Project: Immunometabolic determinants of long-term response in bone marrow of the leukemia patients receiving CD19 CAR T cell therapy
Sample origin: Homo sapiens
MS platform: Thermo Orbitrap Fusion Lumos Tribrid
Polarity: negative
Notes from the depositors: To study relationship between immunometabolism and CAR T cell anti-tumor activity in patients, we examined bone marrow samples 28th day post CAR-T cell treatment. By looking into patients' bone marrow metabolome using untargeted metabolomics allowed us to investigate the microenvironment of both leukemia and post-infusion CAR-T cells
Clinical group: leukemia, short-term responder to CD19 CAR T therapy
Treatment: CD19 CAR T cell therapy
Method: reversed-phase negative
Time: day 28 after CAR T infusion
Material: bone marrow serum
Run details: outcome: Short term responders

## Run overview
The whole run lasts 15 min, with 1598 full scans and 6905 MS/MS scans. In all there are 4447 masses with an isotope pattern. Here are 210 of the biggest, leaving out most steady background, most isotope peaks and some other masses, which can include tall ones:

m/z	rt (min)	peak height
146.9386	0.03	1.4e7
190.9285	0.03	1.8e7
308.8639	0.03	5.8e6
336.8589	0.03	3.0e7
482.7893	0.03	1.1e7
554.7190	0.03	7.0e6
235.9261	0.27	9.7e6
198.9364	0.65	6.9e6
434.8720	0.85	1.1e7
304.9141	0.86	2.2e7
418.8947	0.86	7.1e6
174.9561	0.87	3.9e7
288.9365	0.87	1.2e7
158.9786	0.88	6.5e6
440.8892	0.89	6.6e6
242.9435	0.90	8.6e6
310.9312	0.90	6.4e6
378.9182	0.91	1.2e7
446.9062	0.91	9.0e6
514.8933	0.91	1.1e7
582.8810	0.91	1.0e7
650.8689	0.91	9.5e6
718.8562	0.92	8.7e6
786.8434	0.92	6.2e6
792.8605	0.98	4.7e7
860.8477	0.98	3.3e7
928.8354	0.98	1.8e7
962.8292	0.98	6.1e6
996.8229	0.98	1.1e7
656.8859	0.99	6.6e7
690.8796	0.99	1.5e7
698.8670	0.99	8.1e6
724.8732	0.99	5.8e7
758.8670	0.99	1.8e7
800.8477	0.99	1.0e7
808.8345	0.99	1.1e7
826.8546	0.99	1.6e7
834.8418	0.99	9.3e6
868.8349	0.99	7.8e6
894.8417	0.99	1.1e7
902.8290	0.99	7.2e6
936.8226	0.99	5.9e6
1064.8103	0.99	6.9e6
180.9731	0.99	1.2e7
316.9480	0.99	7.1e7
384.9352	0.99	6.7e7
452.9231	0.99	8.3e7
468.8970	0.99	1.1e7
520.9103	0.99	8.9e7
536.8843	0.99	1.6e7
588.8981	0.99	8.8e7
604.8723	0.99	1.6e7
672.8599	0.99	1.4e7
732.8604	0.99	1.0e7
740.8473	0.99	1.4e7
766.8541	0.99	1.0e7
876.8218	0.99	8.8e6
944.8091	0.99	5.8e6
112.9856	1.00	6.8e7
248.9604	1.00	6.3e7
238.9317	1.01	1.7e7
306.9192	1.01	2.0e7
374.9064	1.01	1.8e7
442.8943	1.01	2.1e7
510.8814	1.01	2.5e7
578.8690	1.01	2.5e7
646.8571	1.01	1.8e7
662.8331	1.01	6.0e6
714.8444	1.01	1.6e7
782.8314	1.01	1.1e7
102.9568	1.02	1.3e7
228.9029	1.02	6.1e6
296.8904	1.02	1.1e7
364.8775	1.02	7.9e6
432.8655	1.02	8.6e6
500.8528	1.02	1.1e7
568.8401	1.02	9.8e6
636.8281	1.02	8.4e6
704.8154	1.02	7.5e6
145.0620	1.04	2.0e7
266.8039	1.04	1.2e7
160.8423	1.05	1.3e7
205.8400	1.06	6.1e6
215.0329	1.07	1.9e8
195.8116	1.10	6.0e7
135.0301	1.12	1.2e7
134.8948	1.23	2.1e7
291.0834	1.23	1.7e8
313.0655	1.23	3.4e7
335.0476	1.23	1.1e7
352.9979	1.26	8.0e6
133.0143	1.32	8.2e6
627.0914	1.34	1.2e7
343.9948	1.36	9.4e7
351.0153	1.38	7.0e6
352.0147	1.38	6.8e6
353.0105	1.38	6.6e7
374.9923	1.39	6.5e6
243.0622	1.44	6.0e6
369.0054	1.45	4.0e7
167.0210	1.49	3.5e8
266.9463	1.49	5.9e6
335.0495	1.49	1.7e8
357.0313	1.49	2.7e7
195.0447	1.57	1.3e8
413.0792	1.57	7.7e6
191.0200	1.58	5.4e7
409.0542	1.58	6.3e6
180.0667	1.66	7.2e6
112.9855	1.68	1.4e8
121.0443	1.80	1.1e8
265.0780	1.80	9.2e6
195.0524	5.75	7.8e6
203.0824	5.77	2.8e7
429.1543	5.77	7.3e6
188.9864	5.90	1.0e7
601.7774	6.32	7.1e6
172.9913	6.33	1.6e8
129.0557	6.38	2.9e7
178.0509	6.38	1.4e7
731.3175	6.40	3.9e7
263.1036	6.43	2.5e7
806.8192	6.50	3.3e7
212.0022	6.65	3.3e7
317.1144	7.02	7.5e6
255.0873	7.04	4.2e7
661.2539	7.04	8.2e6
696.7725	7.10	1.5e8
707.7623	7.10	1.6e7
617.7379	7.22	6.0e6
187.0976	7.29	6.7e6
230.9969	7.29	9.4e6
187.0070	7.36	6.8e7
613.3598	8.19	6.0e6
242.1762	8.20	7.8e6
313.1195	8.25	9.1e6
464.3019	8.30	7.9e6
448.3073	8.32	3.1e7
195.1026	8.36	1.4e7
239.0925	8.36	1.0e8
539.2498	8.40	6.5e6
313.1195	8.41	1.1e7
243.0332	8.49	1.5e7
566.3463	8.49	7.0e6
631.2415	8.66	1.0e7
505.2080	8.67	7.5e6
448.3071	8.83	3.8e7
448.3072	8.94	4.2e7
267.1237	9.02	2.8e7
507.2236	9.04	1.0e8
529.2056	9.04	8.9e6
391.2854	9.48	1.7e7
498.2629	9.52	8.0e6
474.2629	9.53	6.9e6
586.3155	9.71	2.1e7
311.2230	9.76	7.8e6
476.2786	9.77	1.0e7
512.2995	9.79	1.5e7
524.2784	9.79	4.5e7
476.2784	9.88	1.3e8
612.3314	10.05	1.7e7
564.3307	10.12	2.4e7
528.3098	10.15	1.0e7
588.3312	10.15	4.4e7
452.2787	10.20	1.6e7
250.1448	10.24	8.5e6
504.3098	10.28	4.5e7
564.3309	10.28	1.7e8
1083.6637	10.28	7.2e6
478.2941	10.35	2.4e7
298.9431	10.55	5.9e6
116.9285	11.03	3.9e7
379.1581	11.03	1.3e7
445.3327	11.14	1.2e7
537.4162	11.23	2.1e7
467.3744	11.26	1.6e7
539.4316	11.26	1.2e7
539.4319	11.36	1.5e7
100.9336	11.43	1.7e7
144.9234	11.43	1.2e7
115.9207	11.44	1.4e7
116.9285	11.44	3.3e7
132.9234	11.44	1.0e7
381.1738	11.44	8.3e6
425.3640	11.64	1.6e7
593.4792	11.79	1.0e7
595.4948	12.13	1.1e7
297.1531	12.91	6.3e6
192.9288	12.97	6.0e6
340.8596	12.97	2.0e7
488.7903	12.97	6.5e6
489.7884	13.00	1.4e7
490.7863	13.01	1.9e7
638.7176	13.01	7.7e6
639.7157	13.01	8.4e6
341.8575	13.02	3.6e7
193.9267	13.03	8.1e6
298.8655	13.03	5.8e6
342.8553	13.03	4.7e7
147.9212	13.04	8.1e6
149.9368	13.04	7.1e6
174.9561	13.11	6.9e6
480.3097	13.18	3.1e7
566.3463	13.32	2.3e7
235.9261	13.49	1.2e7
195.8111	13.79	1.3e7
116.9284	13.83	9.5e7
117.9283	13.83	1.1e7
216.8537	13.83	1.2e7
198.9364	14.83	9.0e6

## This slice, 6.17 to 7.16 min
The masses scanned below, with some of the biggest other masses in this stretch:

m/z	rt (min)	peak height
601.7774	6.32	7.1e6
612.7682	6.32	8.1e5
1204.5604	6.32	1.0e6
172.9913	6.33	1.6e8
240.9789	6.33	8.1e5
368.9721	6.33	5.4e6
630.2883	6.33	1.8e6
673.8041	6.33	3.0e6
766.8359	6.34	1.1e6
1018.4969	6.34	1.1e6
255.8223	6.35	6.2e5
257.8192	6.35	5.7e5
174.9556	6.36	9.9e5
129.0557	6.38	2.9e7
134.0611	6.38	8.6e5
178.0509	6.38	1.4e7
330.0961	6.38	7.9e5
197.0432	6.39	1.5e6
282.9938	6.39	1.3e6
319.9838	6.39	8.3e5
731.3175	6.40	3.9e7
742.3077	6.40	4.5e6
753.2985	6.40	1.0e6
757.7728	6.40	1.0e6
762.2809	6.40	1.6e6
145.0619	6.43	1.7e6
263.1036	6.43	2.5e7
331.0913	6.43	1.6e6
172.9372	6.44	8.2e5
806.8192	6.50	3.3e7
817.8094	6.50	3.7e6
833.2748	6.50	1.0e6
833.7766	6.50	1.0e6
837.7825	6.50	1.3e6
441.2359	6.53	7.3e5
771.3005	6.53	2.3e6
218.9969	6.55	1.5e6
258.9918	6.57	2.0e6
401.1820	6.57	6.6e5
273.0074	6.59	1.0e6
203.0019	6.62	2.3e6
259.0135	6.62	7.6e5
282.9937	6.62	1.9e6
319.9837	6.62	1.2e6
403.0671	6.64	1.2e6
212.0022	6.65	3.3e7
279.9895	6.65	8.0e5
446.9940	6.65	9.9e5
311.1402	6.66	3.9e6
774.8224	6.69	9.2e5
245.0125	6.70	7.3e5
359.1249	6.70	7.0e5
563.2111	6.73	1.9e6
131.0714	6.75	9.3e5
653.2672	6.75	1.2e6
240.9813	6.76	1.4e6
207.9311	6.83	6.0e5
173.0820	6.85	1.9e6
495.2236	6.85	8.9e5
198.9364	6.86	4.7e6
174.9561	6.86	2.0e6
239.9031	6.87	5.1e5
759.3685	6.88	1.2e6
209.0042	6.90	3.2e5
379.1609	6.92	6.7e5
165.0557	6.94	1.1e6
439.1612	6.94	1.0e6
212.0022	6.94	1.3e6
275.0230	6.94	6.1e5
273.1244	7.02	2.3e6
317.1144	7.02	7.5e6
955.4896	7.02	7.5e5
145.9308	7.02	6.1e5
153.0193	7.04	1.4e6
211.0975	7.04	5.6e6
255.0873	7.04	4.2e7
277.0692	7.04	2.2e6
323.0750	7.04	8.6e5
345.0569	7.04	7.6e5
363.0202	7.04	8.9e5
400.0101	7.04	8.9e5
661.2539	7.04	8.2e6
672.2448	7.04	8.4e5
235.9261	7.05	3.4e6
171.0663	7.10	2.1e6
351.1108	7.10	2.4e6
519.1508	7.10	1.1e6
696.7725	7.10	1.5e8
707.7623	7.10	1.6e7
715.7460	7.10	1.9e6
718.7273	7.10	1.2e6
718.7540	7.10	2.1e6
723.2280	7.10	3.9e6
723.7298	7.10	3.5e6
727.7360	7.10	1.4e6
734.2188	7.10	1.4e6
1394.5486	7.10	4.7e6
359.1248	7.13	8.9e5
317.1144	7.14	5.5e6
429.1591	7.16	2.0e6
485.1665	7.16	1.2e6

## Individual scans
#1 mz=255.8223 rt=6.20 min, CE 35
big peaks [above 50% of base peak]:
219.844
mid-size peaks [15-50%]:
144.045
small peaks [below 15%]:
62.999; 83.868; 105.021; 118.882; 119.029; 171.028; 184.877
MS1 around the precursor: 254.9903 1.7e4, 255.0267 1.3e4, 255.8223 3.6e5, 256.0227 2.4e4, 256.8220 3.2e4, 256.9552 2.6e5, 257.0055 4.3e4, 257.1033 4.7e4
Likely inorganic or metal-containing ion. A better scan would help confirm this.

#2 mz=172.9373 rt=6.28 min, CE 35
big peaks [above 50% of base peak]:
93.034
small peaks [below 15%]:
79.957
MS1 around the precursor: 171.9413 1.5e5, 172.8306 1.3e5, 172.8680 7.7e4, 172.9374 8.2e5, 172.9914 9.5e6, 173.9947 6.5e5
Likely inorganic or metal-containing ion. A better scan would help confirm this. The spectrum may be mixed.

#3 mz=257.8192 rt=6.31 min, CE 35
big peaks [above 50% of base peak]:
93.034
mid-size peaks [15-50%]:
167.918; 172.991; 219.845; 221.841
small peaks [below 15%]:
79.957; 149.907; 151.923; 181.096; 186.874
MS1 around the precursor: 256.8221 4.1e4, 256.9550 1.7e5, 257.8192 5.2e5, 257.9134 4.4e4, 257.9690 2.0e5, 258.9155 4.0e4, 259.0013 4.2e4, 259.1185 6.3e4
Likely inorganic or metal-containing ion.

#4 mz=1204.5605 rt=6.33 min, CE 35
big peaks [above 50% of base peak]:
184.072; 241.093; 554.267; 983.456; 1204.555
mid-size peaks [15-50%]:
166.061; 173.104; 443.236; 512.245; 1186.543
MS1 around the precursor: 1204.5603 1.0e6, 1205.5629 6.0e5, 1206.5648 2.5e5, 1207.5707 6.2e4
Best ion formula, uncertain: C51H78N15O19-.
Assigned peaks: 166.061 C7H8N3O2- | 173.104 C6H13N4O2- | 184.072 C7H10N3O3- | 512.245 C21H34N7O8- | 1186.543 C51H76N15O18- (loss of H2O) | 1204.555 C51H78N15O19- (precursor)

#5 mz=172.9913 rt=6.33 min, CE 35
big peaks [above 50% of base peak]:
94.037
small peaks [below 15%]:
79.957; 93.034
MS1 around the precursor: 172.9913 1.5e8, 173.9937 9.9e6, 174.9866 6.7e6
The ion is C6H5O4S-. Much of the strong signal is not assigned to this ion.

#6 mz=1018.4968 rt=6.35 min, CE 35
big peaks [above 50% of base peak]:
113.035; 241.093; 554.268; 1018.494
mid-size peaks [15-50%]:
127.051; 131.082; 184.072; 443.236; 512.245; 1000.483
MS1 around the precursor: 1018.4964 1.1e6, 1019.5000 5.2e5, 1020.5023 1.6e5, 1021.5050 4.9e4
Best ion formula, uncertain: C44H68N13O15-.
Assigned peaks: 113.035 C4H5N2O2- | 127.051 C5H7N2O2- | 131.082 C5H11N2O2- | 184.072 C7H10N3O3- | 241.093 C9H13N4O4- | 512.245 C21H34N7O8- | 1000.483 C44H66N13O14- (loss of H2O) | 1018.494 C44H68N13O15- (precursor)

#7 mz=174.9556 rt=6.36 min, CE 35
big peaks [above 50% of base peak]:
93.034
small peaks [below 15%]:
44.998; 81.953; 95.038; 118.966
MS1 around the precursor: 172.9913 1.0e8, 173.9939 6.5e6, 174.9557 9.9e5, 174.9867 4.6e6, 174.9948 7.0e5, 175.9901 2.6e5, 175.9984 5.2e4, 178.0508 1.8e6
Likely inorganic or metal-containing ion. A better scan would help confirm this. The spectrum may be mixed.

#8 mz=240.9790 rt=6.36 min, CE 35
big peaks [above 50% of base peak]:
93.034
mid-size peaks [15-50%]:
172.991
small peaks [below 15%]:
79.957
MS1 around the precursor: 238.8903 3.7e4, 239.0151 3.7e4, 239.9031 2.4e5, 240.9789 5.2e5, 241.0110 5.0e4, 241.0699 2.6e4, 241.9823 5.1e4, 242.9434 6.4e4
Elutes with scan 5, and together they fit one molecule, C6H6O4S, as [M-H]- there and [M-H+HCOONa]- here. [M-H+HCOONa]- of C6H6O4S, probably Phenylsulfate, O=S(=O)(O)Oc1ccccc1. This ion alone may not settle the call.
Assigned peaks: 93.034 C6H5O- (*Oc1ccccc1) | 172.991 C6H5O4S- (loss of CHNaO2)

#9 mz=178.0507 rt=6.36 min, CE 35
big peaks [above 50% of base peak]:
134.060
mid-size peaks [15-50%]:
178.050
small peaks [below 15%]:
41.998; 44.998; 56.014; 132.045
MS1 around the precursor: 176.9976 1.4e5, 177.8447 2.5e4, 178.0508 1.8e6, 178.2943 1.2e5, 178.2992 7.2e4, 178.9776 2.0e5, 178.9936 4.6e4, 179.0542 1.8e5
[M-H]- of C9H9NO3; a weak lead is Hippuric acid, O=C(O)CNC(=O)c1ccccc1 or something close to it.
Ranked candidates for C9H9NO3 [M-H]-: Hippuric acid, O=C(O)CNC(=O)c1ccccc1, p=0.36 | something else, p=0.64
Assigned peaks: 41.998 CNO- | 44.998 CHO2- | 56.014 C2H2NO- | 132.045 C8H6NO- (loss of CH2O2) | 134.060 C8H8NO- (loss of CO2) | 178.050 C9H8NO3- (precursor)

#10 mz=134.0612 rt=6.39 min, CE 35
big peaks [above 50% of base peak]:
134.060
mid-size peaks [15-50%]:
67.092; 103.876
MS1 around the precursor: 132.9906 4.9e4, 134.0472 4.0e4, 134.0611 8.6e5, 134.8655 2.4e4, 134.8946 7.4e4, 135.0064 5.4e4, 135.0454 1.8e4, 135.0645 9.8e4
Comes out with scan 9, which has this ion among its fragments, so it may be a piece formed before the scan. Going by this scan only: Best ion formula, uncertain: C8H8NO-. A better scan would help confirm this.

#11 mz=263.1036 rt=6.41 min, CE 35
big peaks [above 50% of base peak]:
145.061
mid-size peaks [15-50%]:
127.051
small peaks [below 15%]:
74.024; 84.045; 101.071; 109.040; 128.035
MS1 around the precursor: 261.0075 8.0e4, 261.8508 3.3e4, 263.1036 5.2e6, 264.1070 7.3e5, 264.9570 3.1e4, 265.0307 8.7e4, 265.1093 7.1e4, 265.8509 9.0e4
[M-H]- of Phenylacetylglutamine (C13H16N2O4); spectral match. N=C(O)CCC(N=C(O)Cc1ccccc1)C(=O)O No standard was run, so an isomer is possible.
Assigned peaks: 74.024 C2H4NO2- glycinate | 84.045 C4H6NO- | 101.071 C4H9N2O- | 109.040 C5H5N2O- | 127.051 C5H7N2O2- | 128.035 C5H6NO3- (*C(CCC(=N)O)C(=O)O) | 145.061 C5H9N2O3-

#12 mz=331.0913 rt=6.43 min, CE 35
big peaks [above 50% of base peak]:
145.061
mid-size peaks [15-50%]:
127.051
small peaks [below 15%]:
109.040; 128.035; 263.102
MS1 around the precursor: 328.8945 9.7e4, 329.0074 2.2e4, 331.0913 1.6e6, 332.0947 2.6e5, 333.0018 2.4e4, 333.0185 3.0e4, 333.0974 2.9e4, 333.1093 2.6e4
Comes out with scan 11, and the two masses fit one molecule, C13H16N2O4, as [M-H]- there and [M-H+HCOONa]- here. Best structure, with high confidence: Phenylacetylglutamine, NC(=O)CCC(NC(=O)Cc1ccccc1)C(=O)O (C13H16N2O4, [M-H+HCOONa]-). This ion alone may not settle the call.
Assigned peaks: 109.040 C5H5N2O- | 127.051 C5H7N2O2- | 128.035 C5H6NO3- (*C(CCC(N)=O)C(=O)O) | 145.061 C5H9N2O3- (*NC(CCC(N)=O)C(=O)O) | 263.102 C13H15N2O4- (loss of CHNaO2)

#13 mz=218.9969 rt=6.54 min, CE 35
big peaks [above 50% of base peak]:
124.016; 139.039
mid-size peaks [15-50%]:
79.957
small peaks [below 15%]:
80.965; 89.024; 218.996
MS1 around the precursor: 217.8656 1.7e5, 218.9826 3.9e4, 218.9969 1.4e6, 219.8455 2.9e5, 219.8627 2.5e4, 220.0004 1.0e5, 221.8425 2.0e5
The ion is C7H7O6S-.
Assigned peaks: 80.965 HO3S- | 124.016 C6H4O3-• | 139.039 C7H7O3- (loss of SO3) | 218.996 C7H7O6S- (precursor)

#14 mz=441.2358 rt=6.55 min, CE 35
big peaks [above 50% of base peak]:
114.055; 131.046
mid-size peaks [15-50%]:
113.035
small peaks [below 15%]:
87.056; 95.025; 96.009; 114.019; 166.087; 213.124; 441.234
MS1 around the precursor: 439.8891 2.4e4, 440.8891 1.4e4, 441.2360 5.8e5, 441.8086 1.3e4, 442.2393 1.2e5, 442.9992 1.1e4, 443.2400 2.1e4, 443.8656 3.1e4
Ion C20H33N4O7-, likely [M-H]- of C20H34N4O7; structure open.
Ranked candidates for C20H34N4O7 [M-H]-: CCC(C)C(NC(=O)C(N)CC(=O)O)C(=O)NC(C(=O)N1CCCC1C(=O)O)C(C)C (in silico), p=0.05 | CC(C)CC(NC(=O)C(N)CC(=O)O)C(=O)NC(C(=O)N1CCCC1C(=O)O)C(C)C (in silico), p=0.05 | something else, p=0.90
Assigned peaks: 87.056 C3H7N2O- | 96.009 C4H2NO2- | 113.035 C4H5N2O2- | 114.019 C4H4NO3- | 114.055 C5H8NO2- | 131.046 C4H7N2O3- | 166.087 C9H12NO2- | 441.234 C20H33N4O7- (precursor)

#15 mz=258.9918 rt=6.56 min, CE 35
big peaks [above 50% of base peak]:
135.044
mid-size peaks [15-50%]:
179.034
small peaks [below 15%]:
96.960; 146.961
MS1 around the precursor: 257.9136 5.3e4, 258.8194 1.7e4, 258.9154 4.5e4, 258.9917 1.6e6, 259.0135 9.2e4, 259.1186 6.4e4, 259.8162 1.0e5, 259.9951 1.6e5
Ion C9H7O7S-, likely [M-H]- of C9H8O7S; structure open.
Ranked candidates for C9H8O7S [M-H]-: caffeic acid 3-sulfate, O=C(O)C=Cc1ccc(O)c(OS(=O)(=O)O)c1, p=0.12 | Caffeic acid 4-O-sulfate, O=C(O)C=Cc1ccc(OS(=O)(=O)O)c(O)c1, p=0.11 | something else, p=0.77
Assigned peaks: 96.960 HO4S- | 135.044 C8H7O2- | 179.034 C9H7O4- (loss of SO3)

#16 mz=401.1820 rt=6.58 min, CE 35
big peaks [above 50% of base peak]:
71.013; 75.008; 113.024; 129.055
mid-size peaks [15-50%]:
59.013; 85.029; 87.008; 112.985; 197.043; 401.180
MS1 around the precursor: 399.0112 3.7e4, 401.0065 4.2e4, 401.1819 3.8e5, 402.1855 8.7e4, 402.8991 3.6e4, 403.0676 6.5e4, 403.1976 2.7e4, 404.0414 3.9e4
Ion C19H29O9-, likely [M-H]- of C19H30O9; structure open.
Assigned peaks: 59.013 C2H3O2- | 71.013 C3H3O2- | 75.008 C2H3O3- | 85.029 C4H5O2- | 87.008 C3H3O3- | 113.024 C5H5O3- | 129.055 C6H9O3- | 401.180 C19H29O9- (precursor)

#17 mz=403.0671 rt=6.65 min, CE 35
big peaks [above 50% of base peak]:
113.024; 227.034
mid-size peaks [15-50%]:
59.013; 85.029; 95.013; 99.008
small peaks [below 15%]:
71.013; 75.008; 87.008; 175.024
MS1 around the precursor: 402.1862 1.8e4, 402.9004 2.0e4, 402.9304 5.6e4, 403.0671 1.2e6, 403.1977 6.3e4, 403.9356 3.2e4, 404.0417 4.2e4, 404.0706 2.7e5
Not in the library, but it fragments like Chrysophanol glucuronide (Cc1cc(O)c2c(c1)C(=O)c1cccc(OC3OC(C(=O)O)C(O)C(O)C3O)c1C2=O) offset by -26.0157 = -C2H2. 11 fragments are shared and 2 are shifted. That gives C19H16O10 ([M-H]-). Probably C2H2 fewer; the site is not known. The formula is firmer than the structure.
Assigned peaks: 59.013 C2H3O2- | 71.013 C3H3O2- | 75.008 C2H3O3- | 85.029 C4H5O2- | 87.008 C3H3O3- | 95.013 C5H3O2- | 99.008 C4H3O3- | 113.024 C5H5O3- | 175.024 C6H7O6- | 227.034 C13H7O4-

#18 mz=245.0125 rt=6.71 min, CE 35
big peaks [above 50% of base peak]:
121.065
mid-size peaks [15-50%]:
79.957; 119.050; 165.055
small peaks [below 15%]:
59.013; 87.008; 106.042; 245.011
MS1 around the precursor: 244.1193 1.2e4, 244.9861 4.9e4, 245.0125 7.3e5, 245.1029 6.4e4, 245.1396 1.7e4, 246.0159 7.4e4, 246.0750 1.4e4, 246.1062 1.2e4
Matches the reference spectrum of 3-(3-Hydroxyphenyl)propionic acid sulfate. Formula C9H10O6S, ion [M-H]-, structure O=C(O)CCc1cccc(OS(=O)(=O)O)c1. Isomers are not excluded.
Assigned peaks: 106.042 C7H6O-• | 119.050 C8H7O- | 121.065 C8H9O- | 165.055 C9H9O3- (*Oc1cccc(CCC(=O)O)c1) | 245.011 C9H9O6S- (precursor)

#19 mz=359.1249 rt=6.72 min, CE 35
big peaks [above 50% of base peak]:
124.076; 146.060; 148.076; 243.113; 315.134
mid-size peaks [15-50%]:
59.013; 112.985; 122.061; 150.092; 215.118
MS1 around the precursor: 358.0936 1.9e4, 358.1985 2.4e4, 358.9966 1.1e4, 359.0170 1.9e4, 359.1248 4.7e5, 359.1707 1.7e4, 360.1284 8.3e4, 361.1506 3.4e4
Ion C18H19N2O6-, likely [M-H]- of C18H20N2O6; structure open.
Ranked candidates for C18H20N2O6 [M-H]-: CC1=C(CCC(=O)O)C(=Cc2[nH]c(C=O)c(C)c2CCC(=O)O)NC1=O (in silico), p=0.12 | something else, p=0.88
Assigned peaks: 59.013 C2H3O2- | 122.061 C7H8NO- | 124.076 C7H10NO- | 146.060 C9H8NO- | 148.076 C9H10NO- | 150.092 C9H12NO- | 215.118 C13H15N2O- | 243.113 C14H15N2O2- | 315.134 C17H19N2O4- (loss of CO2)

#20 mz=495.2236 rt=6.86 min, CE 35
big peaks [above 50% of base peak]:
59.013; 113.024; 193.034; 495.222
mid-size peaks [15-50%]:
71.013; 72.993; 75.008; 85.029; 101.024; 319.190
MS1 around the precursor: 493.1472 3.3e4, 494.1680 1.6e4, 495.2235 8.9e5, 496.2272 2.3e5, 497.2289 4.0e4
Ion C25H35O10-, likely [M-H]- of C25H36O10; structure open.
Assigned peaks: 59.013 C2H3O2- | 71.013 C3H3O2- | 72.993 C2HO3- | 75.008 C2H3O3- | 85.029 C4H5O2- | 101.024 C4H5O3- | 113.024 C5H5O3- | 193.034 C6H9O7- | 319.190 C19H27O4- | 495.222 C25H35O10- (precursor)

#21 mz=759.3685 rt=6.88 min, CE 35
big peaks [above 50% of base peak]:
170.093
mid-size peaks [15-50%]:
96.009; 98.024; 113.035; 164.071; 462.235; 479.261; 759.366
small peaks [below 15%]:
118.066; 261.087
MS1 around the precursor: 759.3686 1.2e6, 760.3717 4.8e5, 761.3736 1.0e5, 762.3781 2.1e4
Ion C35H51N8O11-, likely [M-H]- of C35H52N8O11; structure open.
Assigned peaks: 96.009 C4H2NO2- | 98.024 C4H4NO2- | 113.035 C4H5N2O2- | 118.066 C8H8N- | 164.071 C9H10NO2- | 170.093 C7H12N3O2- | 261.087 C13H13N2O4- | 759.366 C35H51N8O11- (precursor)

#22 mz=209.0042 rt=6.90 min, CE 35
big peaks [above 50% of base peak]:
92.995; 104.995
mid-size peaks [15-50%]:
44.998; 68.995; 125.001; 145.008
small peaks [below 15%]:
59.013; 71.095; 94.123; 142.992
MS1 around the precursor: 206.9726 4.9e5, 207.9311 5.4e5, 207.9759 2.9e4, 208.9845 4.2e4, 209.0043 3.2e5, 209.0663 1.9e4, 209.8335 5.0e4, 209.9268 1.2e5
The ion is C5H3F6O2-.
Assigned peaks: 44.998 CHO2- | 59.013 C2H3O2- | 68.995 CF3- | 92.995 C3F3- | 104.995 C4F3- | 125.001 C4HF4- (loss of CH2F2O2) | 142.992 C4F5- (loss of CH3FO2) | 145.008 C4H2F5- (loss of CHFO2)

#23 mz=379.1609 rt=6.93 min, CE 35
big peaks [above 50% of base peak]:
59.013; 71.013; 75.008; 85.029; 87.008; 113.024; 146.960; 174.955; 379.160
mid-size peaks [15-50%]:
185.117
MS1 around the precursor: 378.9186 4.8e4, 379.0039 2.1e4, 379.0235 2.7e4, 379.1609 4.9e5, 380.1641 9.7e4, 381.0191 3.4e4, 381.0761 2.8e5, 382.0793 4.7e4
Ion C16H27O10-, likely [M-H]- of C16H28O10; structure open.
Assigned peaks: 59.013 C2H3O2- | 71.013 C3H3O2- | 75.008 C2H3O3- | 85.029 C4H5O2- | 87.008 C3H3O3- | 113.024 C5H5O3- | 185.117 C10H17O3- | 379.160 C16H27O10- (precursor)

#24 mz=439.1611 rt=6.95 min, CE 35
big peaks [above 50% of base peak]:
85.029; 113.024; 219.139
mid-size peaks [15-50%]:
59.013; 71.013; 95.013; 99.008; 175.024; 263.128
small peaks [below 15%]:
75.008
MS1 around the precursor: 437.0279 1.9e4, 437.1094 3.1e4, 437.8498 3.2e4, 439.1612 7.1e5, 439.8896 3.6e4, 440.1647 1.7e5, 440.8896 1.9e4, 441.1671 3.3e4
The ion is C21H27O10-.
Assigned peaks: 59.013 C2H3O2- | 71.013 C3H3O2- | 75.008 C2H3O3- | 85.029 C4H5O2- | 95.013 C5H3O2- | 99.008 C4H3O3- | 113.024 C5H5O3- | 175.024 C6H7O6- | 219.139 C14H19O2- | 263.128 C15H19O4-

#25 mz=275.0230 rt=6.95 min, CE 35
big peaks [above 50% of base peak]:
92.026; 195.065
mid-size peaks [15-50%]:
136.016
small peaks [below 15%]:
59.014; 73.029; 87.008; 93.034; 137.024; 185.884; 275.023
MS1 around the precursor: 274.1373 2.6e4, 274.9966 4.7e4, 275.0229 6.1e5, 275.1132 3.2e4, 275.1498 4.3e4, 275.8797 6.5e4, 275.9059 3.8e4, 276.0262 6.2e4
Ion C10H11O7S-, likely [M-H]- of C10H12O7S; structure open.
Ranked candidates for C10H12O7S [M-H]-: COCCOC(=O)c1ccc(OS(=O)(=O)O)cc1 (in silico), p=0.12 | something else, p=0.88
Assigned peaks: 59.014 C2H3O2- | 73.029 C3H5O2- | 87.008 C3H3O3- | 92.026 C6H4O-• | 93.034 C6H5O- | 136.016 C7H4O3-• | 137.024 C7H5O3- | 195.065 C10H11O4- (loss of SO3) | 275.023 C10H11O7S- (precursor)

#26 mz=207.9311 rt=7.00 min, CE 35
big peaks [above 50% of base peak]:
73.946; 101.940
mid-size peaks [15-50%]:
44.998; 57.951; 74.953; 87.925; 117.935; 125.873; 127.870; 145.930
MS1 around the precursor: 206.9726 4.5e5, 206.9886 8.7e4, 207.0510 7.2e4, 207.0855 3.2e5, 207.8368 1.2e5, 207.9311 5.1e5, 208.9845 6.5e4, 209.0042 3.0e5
Likely inorganic or metal-containing ion.

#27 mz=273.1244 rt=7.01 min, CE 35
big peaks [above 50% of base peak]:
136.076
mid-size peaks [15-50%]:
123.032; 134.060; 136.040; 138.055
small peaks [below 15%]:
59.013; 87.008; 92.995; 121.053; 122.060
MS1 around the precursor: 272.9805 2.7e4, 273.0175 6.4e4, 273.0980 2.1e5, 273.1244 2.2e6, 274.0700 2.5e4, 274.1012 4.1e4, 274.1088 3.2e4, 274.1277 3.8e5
The ion is C15H17N2O3-.
Assigned peaks: 59.013 C2H3O2- | 87.008 C3H3O3- | 122.060 C7H8NO- | 123.032 C6H5NO2-• | 134.060 C8H8NO- | 136.040 C7H6NO2- | 136.076 C8H10NO- | 138.055 C7H8NO2-

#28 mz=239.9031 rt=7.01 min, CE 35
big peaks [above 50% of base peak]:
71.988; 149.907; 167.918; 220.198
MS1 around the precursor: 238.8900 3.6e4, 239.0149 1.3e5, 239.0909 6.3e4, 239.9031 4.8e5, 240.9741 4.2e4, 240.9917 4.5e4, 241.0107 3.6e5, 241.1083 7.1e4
Likely inorganic or metal-containing ion.

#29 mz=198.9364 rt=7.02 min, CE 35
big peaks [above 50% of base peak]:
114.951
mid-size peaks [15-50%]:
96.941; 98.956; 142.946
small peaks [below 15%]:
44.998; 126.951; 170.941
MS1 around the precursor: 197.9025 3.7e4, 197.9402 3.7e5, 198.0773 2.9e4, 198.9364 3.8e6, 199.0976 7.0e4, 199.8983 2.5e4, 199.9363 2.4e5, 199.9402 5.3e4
Likely inorganic or metal-containing ion.

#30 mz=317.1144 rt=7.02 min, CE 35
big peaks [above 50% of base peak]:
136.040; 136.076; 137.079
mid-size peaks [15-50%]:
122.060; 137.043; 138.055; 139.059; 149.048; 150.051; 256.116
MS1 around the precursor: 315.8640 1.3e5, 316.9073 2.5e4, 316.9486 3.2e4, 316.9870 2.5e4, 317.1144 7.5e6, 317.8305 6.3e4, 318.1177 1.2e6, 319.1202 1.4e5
The ion is C16H17N2O5-. A better scan would help confirm this. Much of the strong signal is not assigned to this ion.

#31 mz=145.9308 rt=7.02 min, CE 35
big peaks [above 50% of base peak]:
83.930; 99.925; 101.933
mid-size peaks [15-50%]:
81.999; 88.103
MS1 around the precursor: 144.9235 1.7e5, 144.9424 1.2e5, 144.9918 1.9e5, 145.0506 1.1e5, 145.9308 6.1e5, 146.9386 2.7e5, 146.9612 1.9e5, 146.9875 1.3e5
Likely inorganic or metal-containing ion.

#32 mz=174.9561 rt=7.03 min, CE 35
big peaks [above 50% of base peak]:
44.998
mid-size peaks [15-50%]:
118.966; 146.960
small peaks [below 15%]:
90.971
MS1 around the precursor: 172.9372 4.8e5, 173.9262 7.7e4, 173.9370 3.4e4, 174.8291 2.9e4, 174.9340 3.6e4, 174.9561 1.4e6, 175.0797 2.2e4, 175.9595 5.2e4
Likely inorganic or metal-containing ion.

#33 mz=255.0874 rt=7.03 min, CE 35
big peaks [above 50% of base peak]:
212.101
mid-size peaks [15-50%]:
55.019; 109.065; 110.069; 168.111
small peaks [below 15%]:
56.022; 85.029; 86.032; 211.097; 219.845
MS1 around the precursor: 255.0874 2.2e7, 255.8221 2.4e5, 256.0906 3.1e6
Ion C12H15O6-, likely [M-H]- of C12H16O6; structure open. Much of the strong signal is not assigned to this ion.

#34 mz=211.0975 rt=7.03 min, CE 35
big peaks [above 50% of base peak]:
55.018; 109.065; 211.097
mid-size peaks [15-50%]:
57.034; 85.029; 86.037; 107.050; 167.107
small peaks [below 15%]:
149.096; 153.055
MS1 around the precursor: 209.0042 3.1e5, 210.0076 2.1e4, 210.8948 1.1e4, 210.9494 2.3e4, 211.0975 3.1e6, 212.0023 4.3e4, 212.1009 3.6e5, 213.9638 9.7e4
Appears at about the same time as scan 33, which has this ion among its fragments, so it may be a piece broken off in the ion source. Going by this scan only: The ion is C11H15O4-.
Assigned peaks: 55.018 C3H3O- | 57.034 C3H5O- | 85.029 C4H5O2- | 107.050 C7H7O- | 109.065 C7H9O- | 149.096 C10H13O- (loss of CH2O3) | 153.055 C8H9O3- (loss of C3H6O) | 167.107 C10H15O2- (loss of CO2) | 211.097 C11H15O4- (precursor)

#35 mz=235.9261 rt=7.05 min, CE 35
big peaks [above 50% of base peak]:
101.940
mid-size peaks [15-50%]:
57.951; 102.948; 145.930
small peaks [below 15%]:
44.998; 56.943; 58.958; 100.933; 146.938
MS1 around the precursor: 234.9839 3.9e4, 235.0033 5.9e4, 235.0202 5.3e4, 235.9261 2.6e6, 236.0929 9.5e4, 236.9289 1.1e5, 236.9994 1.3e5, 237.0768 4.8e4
Likely inorganic or metal-containing ion.

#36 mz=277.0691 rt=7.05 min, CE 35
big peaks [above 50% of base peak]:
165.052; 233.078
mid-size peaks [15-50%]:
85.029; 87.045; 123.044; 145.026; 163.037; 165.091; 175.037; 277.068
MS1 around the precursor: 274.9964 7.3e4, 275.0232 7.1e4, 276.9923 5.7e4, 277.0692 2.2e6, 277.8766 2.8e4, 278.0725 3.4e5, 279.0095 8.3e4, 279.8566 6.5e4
Elutes with scan 33, and together they fit one molecule, C12H16O6, as [M-H]- there and [M+Na-2H]- here. The ion is then C12H14NaO6-.
Assigned peaks: 85.029 C4H5O2- | 87.045 C4H7O2- | 123.044 C7H7O2- | 145.026 C7H6NaO2- | 163.037 C7H8NaO3- | 165.052 C7H10NaO3- | 165.091 C10H13O2- | 175.037 C8H8NaO3- | 233.078 C11H14NaO4- (loss of CO2) | 277.068 C12H14NaO6- (precursor)

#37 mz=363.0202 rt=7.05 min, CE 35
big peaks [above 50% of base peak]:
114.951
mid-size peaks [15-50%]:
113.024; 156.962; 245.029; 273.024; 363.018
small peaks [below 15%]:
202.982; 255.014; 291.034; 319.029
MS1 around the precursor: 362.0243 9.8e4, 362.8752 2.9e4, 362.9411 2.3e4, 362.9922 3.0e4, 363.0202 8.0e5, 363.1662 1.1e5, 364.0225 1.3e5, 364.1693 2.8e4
Precursor loses CO2 to 319.029.

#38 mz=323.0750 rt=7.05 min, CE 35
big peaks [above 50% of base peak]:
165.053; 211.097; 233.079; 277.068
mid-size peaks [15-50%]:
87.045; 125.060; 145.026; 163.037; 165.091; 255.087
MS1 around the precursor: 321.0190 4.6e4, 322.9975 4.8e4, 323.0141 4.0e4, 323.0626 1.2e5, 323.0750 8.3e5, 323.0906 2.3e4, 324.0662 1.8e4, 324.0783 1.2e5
Appears at about the same time as scan 33, and together they fit one molecule, C12H16O6, as [M-H]- there and [M-H+HCOONa]- here. The ion is then C13H16NaO8-.
Assigned peaks: 87.045 C4H7O2- | 125.060 C7H9O2- | 145.026 C7H6NaO2- | 163.037 C7H8NaO3- | 165.053 C7H10NaO3- | 165.091 C10H13O2- | 211.097 C11H15O4- | 233.079 C11H14NaO4- (loss of C2H2O4) | 255.087 C12H15O6- (loss of CHNaO2) | 277.068 C12H14NaO6- (loss of CH2O2)

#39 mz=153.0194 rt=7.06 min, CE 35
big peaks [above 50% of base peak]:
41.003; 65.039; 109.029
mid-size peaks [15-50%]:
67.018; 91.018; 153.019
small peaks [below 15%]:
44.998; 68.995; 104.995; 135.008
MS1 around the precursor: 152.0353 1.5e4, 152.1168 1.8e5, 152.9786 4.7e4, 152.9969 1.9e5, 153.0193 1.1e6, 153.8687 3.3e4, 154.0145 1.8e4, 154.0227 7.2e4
Ion C7H5O4-, likely [M-H]- of C7H6O4; structure open.
Assigned peaks: 41.003 C2HO- | 44.998 CHO2- | 65.039 C5H5- (loss of C2O4) | 67.018 C4H3O- (loss of C3H2O3) | 109.029 C6H5O2- (loss of CO2) | 153.019 C7H5O4- (precursor)

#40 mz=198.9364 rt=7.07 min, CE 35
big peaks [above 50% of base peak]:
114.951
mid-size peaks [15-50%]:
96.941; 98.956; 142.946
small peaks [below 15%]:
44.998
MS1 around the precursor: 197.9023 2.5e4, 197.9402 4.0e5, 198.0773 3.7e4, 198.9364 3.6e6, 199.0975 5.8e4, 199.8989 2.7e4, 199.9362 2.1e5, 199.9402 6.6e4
Likely inorganic or metal-containing ion.

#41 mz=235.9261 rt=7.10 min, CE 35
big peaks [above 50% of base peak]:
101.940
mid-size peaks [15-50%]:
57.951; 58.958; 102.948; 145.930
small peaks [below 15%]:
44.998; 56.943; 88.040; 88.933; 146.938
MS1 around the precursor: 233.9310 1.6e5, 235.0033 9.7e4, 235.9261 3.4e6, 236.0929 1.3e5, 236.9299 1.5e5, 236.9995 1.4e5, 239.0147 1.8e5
Likely inorganic or metal-containing ion.

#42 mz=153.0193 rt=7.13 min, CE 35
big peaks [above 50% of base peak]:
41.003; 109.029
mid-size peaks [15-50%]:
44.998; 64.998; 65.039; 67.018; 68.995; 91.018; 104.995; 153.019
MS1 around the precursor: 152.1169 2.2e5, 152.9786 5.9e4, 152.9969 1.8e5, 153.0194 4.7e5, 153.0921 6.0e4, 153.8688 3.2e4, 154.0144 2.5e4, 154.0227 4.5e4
Ion C7H5O4-, likely [M-H]- of C7H6O4; structure open.
Assigned peaks: 41.003 C2HO- | 44.998 CHO2- | 65.039 C5H5- (loss of C2O4) | 67.018 C4H3O- (loss of C3H2O3) | 109.029 C6H5O2- (loss of CO2) | 153.019 C7H5O4- (precursor)

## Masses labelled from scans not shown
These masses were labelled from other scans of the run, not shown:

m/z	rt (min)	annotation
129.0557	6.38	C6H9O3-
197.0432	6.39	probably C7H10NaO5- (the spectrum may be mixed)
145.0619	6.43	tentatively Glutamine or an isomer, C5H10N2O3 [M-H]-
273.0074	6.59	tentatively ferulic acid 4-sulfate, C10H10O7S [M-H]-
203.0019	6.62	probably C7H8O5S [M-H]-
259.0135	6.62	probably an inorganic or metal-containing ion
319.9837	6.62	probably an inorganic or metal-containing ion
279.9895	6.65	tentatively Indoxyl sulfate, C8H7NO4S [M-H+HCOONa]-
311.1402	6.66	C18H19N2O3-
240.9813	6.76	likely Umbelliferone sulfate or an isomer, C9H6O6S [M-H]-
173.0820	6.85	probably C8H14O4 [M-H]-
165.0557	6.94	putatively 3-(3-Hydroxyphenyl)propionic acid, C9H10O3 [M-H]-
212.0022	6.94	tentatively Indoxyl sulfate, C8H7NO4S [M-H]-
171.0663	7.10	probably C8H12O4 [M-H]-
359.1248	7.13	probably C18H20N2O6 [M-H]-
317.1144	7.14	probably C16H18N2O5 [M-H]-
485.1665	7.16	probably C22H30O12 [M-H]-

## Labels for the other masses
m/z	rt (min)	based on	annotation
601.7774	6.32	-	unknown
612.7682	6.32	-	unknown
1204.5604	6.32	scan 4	tentatively C51H78N15O19-
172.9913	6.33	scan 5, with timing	probably [M-H]- of the molecule that gives 240.9789 (likely Phenylsulfate)
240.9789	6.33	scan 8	likely Phenylsulfate, C6H6O4S [M-H+HCOONa]-
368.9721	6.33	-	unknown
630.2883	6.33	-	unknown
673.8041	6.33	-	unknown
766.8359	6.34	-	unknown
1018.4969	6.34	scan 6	tentatively C44H68N13O15-
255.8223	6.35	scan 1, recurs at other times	probably an inorganic or metal-containing ion (perhaps background, or a peak's tail)
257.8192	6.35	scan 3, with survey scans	probably an isotope peak of 255.8223
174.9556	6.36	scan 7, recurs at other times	probably an inorganic or metal-containing ion (perhaps background, or a peak's tail)
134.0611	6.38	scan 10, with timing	C8H8NO-, probably an in-source fragment of the molecule that gives 178.0509 (tentatively Hippuric acid or an isomer)
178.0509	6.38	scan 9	tentatively Hippuric acid or an isomer, C9H9NO3 [M-H]-
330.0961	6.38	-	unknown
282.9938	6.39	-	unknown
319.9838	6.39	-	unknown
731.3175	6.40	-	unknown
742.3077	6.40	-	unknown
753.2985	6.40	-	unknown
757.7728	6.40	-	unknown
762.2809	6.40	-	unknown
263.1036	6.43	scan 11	putatively Phenylacetylglutamine, C13H16N2O4 [M-H]-
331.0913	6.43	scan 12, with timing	probably [M-H+HCOONa]- of the molecule that gives 263.1036 (putatively Phenylacetylglutamine)
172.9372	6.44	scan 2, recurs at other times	probably an inorganic or metal-containing ion (perhaps background, or a peak's tail)
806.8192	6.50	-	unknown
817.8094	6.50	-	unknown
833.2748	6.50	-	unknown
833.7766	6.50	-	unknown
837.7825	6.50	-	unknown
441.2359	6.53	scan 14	probably C20H34N4O7 [M-H]-
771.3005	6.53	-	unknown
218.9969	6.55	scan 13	C7H7O6S-
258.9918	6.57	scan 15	probably C9H8O7S [M-H]-
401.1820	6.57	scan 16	probably C19H30O9 [M-H]-
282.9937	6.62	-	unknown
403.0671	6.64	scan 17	probably C19H16O10 [M-H]-
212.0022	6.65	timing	probably [M-H]- of the molecule that gives 279.9895 (tentatively Indoxyl sulfate)
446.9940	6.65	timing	probably [2M+Na-2H]- of the molecule that gives 279.9895 (tentatively Indoxyl sulfate)
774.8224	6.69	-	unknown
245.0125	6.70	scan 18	putatively 3-(3-Hydroxyphenyl)propionic acid sulfate, C9H10O6S [M-H]-
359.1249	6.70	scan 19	probably C18H20N2O6 [M-H]-
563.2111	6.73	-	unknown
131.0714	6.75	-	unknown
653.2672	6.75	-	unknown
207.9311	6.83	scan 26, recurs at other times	probably an inorganic or metal-containing ion (perhaps background, or a peak's tail)
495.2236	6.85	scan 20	probably C25H36O10 [M-H]-
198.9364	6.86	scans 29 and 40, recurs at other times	probably an inorganic or metal-containing ion (perhaps background, or a peak's tail)
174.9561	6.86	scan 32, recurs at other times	probably an inorganic or metal-containing ion (perhaps background, or a peak's tail)
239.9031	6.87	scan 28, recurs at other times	probably an inorganic or metal-containing ion (perhaps background, or a peak's tail)
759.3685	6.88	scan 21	probably C35H52N8O11 [M-H]-
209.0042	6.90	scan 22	C5H3F6O2-
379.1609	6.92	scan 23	probably C16H28O10 [M-H]-
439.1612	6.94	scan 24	C21H27O10-
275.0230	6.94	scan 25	probably C10H12O7S [M-H]-
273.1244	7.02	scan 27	C15H17N2O3-
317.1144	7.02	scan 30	probably C16H17N2O5- (the spectrum may be mixed)
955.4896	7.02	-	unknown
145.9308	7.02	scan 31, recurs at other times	probably an inorganic or metal-containing ion (perhaps background, or a peak's tail)
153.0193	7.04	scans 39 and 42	probably C7H6O4 [M-H]-
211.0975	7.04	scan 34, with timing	C11H15O4-, probably an in-source fragment of the molecule that gives 255.0873 (C12H16O6)
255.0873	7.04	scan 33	probably C12H16O6 [M-H]- (the spectrum may be mixed)
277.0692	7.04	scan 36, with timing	probably [M+Na-2H]- of the molecule that gives 255.0873 (C12H16O6)
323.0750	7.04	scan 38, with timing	probably [M-H+HCOONa]- of the molecule that gives 255.0873 (C12H16O6)
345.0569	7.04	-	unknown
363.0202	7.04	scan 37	unknown
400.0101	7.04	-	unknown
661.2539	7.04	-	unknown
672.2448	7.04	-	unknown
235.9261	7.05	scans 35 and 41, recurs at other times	probably an inorganic or metal-containing ion (perhaps background, or a peak's tail)
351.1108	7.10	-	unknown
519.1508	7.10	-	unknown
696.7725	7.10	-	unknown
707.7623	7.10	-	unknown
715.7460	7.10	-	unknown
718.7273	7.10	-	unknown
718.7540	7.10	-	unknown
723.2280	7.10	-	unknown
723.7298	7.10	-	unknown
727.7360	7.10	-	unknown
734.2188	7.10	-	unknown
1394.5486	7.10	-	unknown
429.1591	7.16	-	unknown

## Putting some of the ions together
- At 6.33 min, 2 masses probably come from one molecule, likely Phenylsulfate (C6H6O4S): 240.9789 [M-H+HCOONa]- and 172.9913 [M-H]-.
- At 6.38 min, 2 masses probably come from one molecule, tentatively Hippuric acid or an isomer (C9H9NO3): 178.0509 [M-H]- and 134.0611 fragment.
- At 6.43 min, 2 masses probably come from one molecule, putatively Phenylacetylglutamine (C13H16N2O4): 263.1036 [M-H]- and 331.0913 [M-H+HCOONa]-.
- At 6.65 min, 3 masses probably come from one molecule, tentatively Indoxyl sulfate (C8H7NO4S): 279.9895 [M-H+HCOONa]-, 212.0022 [M-H]- and 446.9940 [2M+Na-2H]-.
- At 7.04 min, 4 masses probably come from one molecule, C12H16O6: 255.0873 [M-H]-, 277.0692 [M+Na-2H]-, 323.0750 [M-H+HCOONa]- and 211.0975 fragment.